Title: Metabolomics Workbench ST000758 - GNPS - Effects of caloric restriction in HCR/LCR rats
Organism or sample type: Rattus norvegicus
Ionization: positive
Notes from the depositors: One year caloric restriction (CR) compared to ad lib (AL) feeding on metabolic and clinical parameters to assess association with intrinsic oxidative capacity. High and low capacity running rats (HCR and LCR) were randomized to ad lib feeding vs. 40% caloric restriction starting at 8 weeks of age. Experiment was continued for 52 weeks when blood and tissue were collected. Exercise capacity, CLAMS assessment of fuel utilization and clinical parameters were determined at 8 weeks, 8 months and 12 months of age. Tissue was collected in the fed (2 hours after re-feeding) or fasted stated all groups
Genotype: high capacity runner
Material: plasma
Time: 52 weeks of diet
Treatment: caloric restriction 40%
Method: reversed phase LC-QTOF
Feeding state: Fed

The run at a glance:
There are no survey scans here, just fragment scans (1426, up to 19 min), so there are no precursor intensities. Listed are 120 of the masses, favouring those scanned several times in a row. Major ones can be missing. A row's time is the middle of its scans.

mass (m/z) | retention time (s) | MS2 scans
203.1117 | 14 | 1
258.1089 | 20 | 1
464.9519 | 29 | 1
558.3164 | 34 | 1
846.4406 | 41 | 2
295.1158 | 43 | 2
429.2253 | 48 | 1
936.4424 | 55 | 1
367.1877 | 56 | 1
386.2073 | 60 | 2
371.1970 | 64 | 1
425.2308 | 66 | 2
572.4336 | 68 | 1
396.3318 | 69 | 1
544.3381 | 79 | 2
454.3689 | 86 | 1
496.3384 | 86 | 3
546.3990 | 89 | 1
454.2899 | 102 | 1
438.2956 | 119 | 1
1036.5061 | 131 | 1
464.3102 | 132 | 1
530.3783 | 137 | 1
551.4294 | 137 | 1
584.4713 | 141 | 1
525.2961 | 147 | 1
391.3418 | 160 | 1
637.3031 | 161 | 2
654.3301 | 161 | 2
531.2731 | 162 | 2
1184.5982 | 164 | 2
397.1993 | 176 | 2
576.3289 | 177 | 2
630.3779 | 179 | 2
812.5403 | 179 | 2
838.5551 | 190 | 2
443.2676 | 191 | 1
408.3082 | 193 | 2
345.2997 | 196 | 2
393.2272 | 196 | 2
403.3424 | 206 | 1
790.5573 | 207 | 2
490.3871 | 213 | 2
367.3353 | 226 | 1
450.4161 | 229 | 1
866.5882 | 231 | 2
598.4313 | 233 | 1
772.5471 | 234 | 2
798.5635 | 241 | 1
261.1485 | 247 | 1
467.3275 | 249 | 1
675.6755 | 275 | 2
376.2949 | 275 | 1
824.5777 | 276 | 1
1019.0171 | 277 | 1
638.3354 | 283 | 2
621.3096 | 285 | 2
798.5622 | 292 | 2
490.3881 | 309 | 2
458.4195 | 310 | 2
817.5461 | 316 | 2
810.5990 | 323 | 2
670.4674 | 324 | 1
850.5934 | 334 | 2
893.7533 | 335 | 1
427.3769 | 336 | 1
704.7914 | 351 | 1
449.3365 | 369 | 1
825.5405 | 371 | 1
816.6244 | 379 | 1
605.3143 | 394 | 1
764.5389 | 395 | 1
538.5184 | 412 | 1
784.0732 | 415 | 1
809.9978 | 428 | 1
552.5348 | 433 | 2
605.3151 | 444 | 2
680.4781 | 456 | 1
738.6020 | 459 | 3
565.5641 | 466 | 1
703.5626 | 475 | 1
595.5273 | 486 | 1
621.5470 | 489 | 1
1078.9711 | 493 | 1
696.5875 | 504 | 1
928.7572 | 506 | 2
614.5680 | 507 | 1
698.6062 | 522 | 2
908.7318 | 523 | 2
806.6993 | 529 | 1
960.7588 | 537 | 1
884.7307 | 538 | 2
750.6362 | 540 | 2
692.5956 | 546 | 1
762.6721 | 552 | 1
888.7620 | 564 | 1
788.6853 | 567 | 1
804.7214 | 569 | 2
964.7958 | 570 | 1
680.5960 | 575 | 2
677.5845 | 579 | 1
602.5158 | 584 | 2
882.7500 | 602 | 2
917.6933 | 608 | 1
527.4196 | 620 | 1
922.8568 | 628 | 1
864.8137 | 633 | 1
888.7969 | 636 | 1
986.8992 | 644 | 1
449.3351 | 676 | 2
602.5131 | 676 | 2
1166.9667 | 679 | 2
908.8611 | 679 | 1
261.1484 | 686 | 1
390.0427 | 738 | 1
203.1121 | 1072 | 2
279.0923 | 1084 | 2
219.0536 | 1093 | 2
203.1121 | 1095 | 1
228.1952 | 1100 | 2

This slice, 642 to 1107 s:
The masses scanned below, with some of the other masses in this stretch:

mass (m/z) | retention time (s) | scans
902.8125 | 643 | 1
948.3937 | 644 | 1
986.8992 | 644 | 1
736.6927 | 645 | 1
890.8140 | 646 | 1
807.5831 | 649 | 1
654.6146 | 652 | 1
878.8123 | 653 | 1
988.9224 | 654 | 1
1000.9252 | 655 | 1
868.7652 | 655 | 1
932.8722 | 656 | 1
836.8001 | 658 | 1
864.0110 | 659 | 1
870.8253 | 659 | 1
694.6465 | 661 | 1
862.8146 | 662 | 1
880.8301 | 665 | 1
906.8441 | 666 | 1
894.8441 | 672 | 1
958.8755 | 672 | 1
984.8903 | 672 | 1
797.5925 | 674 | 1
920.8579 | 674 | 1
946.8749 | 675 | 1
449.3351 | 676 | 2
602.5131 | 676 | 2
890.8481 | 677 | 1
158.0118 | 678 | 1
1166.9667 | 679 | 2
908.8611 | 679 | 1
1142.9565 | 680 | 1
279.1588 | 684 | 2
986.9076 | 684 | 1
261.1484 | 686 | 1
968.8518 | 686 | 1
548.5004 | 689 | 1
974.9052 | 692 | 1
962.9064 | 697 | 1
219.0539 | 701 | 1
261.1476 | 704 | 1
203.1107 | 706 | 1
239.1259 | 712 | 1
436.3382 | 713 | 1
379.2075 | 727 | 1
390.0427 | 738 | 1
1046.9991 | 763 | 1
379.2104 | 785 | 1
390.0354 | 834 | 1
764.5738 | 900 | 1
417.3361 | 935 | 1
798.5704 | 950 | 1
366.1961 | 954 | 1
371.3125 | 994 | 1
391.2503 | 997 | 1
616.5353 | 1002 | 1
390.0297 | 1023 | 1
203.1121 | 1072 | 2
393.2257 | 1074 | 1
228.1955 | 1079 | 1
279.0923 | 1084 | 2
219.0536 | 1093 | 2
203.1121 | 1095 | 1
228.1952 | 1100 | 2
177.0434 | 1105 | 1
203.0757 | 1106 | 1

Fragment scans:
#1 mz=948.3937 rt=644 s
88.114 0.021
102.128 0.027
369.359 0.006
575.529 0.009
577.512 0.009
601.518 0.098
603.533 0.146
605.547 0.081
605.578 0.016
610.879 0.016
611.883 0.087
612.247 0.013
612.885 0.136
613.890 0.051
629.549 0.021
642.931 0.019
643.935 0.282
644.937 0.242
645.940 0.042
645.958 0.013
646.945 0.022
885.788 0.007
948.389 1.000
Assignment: By mass alone: 102.128 C6H16N+, 88.114 C5H14N+.

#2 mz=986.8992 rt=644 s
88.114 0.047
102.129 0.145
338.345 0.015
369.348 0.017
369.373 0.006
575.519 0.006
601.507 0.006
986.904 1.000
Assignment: Ion formula probably C63H120NO6+. This scan alone may not settle the call.

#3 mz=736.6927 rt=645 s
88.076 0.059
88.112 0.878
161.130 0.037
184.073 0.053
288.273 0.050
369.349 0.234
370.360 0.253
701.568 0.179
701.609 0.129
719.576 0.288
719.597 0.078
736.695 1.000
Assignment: Ion formula C50H90NO2+; adduct and structure open. (p = 0.93).
Peak formulas, by exact mass: 369.349 C27H45+; 736.695 C50H90NO2+ (precursor)

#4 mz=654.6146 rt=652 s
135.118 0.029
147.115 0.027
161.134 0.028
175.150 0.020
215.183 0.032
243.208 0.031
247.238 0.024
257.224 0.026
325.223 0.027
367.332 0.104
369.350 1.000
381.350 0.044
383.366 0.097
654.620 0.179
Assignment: Lipid: CE 17:1 (C44H76O2, [M+NH4]+).
Peak formulas, by exact mass: 369.350 C27H45+; 381.350 C28H45+; 383.366 C28H47+; 654.620 C44H80NO2+ (precursor)

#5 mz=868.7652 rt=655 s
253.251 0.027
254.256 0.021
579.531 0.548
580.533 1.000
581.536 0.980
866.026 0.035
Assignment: Ion formula probably C53H103O8+. What was isolated is the M+1 isotope of that ion.

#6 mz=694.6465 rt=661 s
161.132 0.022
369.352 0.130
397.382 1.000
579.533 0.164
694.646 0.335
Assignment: Ion formula C47H84NO2+; adduct and structure open. (p = 1.00).
Peak formulas, by exact mass: 369.352 C27H45+; 397.382 C29H49+; 694.646 C47H84NO2+ (precursor)

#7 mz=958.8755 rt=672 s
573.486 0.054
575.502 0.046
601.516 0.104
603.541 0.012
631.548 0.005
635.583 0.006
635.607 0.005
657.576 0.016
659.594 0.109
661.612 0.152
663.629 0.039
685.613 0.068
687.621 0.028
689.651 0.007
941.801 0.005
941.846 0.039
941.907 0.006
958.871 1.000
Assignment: The ion is best explained as C61H116NO6+.
Peak formulas, by exact mass: 573.486 C37H65O4+; 575.502 C37H67O4+; 601.516 C39H69O4+; 659.594 C43H79O4+; 661.612 C43H81O4+; 663.629 C43H83O4+; 685.613 C45H81O4+; 689.651 C45H85O4+; 958.871 C61H116NO6+ (precursor)

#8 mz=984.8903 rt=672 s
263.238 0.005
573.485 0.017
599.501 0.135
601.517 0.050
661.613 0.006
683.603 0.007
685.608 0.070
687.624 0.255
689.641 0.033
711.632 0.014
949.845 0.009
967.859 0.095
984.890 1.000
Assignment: Ion formula C63H118NO6+; adduct and structure open. (p = 1.00). Likely class: Glycerolipids.
Peak formulas, by exact mass: 573.485 C37H65O4+; 599.501 C39H67O4+; 601.517 C39H69O4+; 687.624 C45H83O4+; 689.641 C45H85O4+; 711.632 C47H83O4+; 984.890 C63H118NO6+ (precursor)

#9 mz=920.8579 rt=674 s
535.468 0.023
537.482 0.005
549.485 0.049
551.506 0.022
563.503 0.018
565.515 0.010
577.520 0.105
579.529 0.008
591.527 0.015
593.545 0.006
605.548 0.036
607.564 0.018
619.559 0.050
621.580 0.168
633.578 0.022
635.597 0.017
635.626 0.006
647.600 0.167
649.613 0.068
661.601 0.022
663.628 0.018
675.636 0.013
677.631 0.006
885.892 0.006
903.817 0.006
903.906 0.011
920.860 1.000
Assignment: Ion formula C58H114NO6+; adduct and structure open. (p = 1.00).
Peak formulas, by exact mass: 549.485 C35H65O4+; 551.506 C35H67O4+; 563.503 C36H67O4+; 565.515 C36H69O4+; 577.520 C37H69O4+; 605.548 C39H73O4+; 607.564 C39H75O4+; 621.580 C40H77O4+; 633.578 C41H77O4+; 635.597 C41H79O4+; 647.600 C42H79O4+; 649.613 C42H81O4+; 663.628 C43H83O4+; 920.860 C58H114NO6+ (precursor)

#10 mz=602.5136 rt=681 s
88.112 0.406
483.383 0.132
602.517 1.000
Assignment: Ion formula probably C38H68NO4+. This scan alone may not settle the call. (p = 0.83).
Ranked candidates: 0.10 CCCCCNC(=O)CCCCCCCCCCCCCOC1CC2(C)C(O)CCC2C2CCC3CC(=O)CCC3(C)C12 as [M+H]+; 0.07 CCCCCCCCCCCCCCCCCCCCCCCCCCCCCc1cc(=O)c2c(O)cc(O)cc2o1 as [M+NH4]+; 0.83 not listed
Peak formulas, by exact mass: 88.112 C5H14N+; 602.517 C38H68NO4+ (precursor)

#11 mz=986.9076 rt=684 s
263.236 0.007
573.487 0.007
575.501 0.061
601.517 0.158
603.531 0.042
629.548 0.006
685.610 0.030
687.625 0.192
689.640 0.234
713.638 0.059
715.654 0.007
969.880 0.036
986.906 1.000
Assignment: Ion formula C63H120NO6+; adduct and structure open. (p = 1.00).
Peak formulas, by exact mass: 575.501 C37H67O4+; 601.517 C39H69O4+; 603.531 C39H71O4+; 685.610 C45H81O4+; 687.625 C45H83O4+; 689.640 C45H85O4+; 969.880 C63H117O6+ (NH3 lost); 986.906 C63H120NO6+ (precursor)

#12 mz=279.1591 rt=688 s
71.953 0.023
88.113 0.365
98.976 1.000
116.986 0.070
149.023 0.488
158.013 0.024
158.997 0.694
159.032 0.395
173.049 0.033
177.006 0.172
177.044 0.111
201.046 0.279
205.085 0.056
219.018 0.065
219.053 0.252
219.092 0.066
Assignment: Probably not a sample metabolite as such: calcium adduct ion, CaC10H27N2O4+. (p = 0.73)

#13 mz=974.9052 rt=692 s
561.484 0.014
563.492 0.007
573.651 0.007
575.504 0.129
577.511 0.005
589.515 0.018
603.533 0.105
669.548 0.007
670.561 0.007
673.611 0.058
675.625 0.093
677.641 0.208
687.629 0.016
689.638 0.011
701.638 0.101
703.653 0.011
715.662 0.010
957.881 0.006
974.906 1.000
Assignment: Ion formula C62H120NO6+; adduct and structure open. (p = 1.00). Likely class: Glycerolipids.
Peak formulas, by exact mass: 575.504 C37H67O4+; 603.533 C39H71O4+; 673.611 C44H81O4+; 675.625 C44H83O4+; 677.641 C44H85O4+; 687.629 C45H83O4+; 715.662 C47H87O4+; 974.906 C62H120NO6+ (precursor)

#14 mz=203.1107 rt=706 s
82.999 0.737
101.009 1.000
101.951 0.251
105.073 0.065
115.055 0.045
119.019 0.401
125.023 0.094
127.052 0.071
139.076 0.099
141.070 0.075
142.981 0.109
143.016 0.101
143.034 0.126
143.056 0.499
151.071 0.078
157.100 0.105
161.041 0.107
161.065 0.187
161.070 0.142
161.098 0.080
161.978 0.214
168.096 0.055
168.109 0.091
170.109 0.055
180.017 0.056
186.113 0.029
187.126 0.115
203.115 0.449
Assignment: Neutral losses: C3H6 to 161.065.

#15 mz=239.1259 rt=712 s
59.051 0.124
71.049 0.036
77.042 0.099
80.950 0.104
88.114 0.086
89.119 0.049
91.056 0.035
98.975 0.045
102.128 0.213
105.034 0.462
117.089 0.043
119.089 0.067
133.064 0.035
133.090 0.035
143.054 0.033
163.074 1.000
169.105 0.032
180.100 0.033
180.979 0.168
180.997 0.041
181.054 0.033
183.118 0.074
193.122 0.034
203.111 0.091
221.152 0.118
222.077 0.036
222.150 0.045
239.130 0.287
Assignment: Ion C13H19O4+, likely [M+H]+ of C13H18O4; structure open.

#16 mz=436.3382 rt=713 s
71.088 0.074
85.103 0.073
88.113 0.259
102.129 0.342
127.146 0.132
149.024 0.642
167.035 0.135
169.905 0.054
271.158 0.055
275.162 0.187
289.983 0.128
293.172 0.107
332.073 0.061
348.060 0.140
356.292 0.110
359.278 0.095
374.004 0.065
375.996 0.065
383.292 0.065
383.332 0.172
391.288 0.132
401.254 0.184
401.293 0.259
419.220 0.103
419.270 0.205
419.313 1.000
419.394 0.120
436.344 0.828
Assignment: Neutral losses: NH3 to 419.313. By mass alone: 102.129 C6H16N+, 88.113 C5H14N+.

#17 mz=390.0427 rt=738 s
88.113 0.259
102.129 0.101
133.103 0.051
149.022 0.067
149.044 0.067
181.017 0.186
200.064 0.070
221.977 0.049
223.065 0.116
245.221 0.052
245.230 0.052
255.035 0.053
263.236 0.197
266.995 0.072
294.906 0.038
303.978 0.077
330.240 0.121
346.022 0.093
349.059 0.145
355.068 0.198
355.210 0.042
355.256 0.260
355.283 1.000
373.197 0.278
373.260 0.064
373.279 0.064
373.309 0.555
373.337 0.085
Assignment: By mass alone: 102.129 C6H16N+, 88.113 C5H14N+.

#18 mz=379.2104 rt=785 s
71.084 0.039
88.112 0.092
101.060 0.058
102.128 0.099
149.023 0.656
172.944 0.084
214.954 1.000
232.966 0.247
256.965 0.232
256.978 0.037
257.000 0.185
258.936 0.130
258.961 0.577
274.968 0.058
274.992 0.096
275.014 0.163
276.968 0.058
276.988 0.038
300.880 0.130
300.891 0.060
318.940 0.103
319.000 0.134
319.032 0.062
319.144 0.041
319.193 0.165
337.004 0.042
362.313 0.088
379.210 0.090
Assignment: By mass alone: 102.128 C6H16N+, 88.112 C5H14N+.

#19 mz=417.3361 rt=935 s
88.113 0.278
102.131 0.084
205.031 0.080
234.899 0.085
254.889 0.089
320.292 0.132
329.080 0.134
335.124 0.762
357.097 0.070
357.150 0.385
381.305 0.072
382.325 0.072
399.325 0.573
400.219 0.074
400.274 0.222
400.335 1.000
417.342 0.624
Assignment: Ion formula probably C27H45O3+.

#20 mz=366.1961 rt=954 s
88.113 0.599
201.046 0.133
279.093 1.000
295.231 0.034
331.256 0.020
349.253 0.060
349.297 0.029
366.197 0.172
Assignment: By mass alone: 88.113 C5H14N+. Ranked ion formulas (unconfirmed): C25H24N3+ 0.43.

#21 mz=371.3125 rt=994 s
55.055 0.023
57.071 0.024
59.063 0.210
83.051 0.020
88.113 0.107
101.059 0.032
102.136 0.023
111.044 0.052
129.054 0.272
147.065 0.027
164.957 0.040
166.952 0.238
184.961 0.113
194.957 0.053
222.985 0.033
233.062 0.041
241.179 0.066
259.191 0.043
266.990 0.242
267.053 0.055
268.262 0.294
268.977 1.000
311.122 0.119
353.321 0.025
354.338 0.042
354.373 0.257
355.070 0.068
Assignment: Ion formula C22H43O4+; adduct and structure open. This scan alone may not settle the call.

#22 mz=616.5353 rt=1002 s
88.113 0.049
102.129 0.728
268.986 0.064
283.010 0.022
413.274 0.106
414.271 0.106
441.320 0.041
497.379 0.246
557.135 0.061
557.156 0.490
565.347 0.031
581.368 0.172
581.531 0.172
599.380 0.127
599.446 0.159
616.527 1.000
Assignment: By mass alone: 102.129 C6H16N+, 88.113 C5H14N+.

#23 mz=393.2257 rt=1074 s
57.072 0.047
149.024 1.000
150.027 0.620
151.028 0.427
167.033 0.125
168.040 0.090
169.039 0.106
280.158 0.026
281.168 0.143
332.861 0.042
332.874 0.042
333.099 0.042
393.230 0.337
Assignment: Ion formula probably C22H33O6+. This spectrum alone may not be enough to confirm it.

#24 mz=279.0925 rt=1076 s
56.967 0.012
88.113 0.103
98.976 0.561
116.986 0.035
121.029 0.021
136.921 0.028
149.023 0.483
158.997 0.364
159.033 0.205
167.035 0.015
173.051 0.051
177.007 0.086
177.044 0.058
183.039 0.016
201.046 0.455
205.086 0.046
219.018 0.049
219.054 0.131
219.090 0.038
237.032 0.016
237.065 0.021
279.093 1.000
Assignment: Ion formula C18H16OP+; adduct and structure open. Some main peaks are unassigned, so the spectrum may be mixed.

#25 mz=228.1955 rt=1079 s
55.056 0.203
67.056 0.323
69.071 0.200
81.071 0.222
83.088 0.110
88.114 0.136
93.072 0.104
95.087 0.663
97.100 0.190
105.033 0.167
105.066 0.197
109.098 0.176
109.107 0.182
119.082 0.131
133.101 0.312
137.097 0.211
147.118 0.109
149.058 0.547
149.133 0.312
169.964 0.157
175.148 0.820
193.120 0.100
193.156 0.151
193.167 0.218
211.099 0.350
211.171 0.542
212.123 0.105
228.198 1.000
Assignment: Ion formula C13H26NO2+; adduct and structure open.

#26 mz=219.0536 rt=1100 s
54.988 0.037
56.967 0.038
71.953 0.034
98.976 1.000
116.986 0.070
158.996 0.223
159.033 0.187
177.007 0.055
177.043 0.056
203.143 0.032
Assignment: Likely metal adduct ion. (p = 0.60)

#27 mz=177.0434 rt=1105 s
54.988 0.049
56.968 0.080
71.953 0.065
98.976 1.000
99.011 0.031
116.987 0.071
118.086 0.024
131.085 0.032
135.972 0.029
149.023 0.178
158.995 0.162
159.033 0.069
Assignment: Likely metal adduct ion. (p = 0.84)

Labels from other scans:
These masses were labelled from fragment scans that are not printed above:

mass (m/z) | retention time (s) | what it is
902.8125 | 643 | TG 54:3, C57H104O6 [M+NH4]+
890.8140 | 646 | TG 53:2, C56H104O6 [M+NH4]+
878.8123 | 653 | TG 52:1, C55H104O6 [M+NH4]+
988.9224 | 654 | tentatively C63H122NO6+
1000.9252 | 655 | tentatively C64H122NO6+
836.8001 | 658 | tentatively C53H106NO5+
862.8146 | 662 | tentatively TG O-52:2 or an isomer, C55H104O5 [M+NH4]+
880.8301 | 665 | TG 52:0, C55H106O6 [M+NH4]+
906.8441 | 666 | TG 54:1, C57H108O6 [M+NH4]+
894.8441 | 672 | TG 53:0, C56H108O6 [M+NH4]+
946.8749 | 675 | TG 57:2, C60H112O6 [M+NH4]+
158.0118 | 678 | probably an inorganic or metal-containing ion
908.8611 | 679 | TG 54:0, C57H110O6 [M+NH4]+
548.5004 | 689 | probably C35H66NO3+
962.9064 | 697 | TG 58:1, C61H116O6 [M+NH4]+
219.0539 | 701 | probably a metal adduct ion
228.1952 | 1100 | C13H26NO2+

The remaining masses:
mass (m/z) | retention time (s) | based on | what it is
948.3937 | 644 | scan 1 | unassigned
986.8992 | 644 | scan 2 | tentatively C63H120NO6+
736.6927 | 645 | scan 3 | C50H90NO2+
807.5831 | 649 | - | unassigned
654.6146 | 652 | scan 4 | CE 17:1, C44H76O2 [M+NH4]+
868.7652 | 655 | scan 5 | perhaps an isotope peak of C53H103O8+
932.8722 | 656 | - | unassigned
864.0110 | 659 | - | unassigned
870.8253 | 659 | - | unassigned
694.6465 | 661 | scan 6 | C47H84NO2+
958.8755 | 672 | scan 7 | C61H116NO6+
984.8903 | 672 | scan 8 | C63H118NO6+
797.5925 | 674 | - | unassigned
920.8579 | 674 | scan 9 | C58H114NO6+
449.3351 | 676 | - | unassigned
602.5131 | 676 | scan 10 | tentatively C38H68NO4+
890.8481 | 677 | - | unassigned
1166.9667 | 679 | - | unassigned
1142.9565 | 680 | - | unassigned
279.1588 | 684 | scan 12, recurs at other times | probably a calcium adduct ion (perhaps background, or a peak's tail)
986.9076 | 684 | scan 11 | C63H120NO6+
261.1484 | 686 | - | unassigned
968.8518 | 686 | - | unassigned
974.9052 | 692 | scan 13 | C62H120NO6+
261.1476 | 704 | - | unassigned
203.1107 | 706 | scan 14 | unassigned
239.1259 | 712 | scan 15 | probably C13H18O4 [M+H]+
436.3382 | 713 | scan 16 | unassigned
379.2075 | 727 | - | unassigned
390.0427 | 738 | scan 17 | unassigned
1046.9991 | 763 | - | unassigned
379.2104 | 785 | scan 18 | unassigned
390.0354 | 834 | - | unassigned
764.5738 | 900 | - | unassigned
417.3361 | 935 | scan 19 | tentatively C27H45O3+
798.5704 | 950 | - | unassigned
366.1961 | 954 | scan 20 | unassigned
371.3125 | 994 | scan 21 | probably C22H43O4+
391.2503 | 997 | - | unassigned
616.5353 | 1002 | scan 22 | unassigned
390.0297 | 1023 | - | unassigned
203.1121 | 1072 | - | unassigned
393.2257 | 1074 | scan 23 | tentatively C22H33O6+
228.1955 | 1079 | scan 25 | probably C13H26NO2+
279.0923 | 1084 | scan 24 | probably C18H16OP+ (the spectrum may be mixed)
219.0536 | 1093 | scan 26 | probably a metal adduct ion
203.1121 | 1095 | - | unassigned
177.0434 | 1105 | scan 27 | probably a metal adduct ion
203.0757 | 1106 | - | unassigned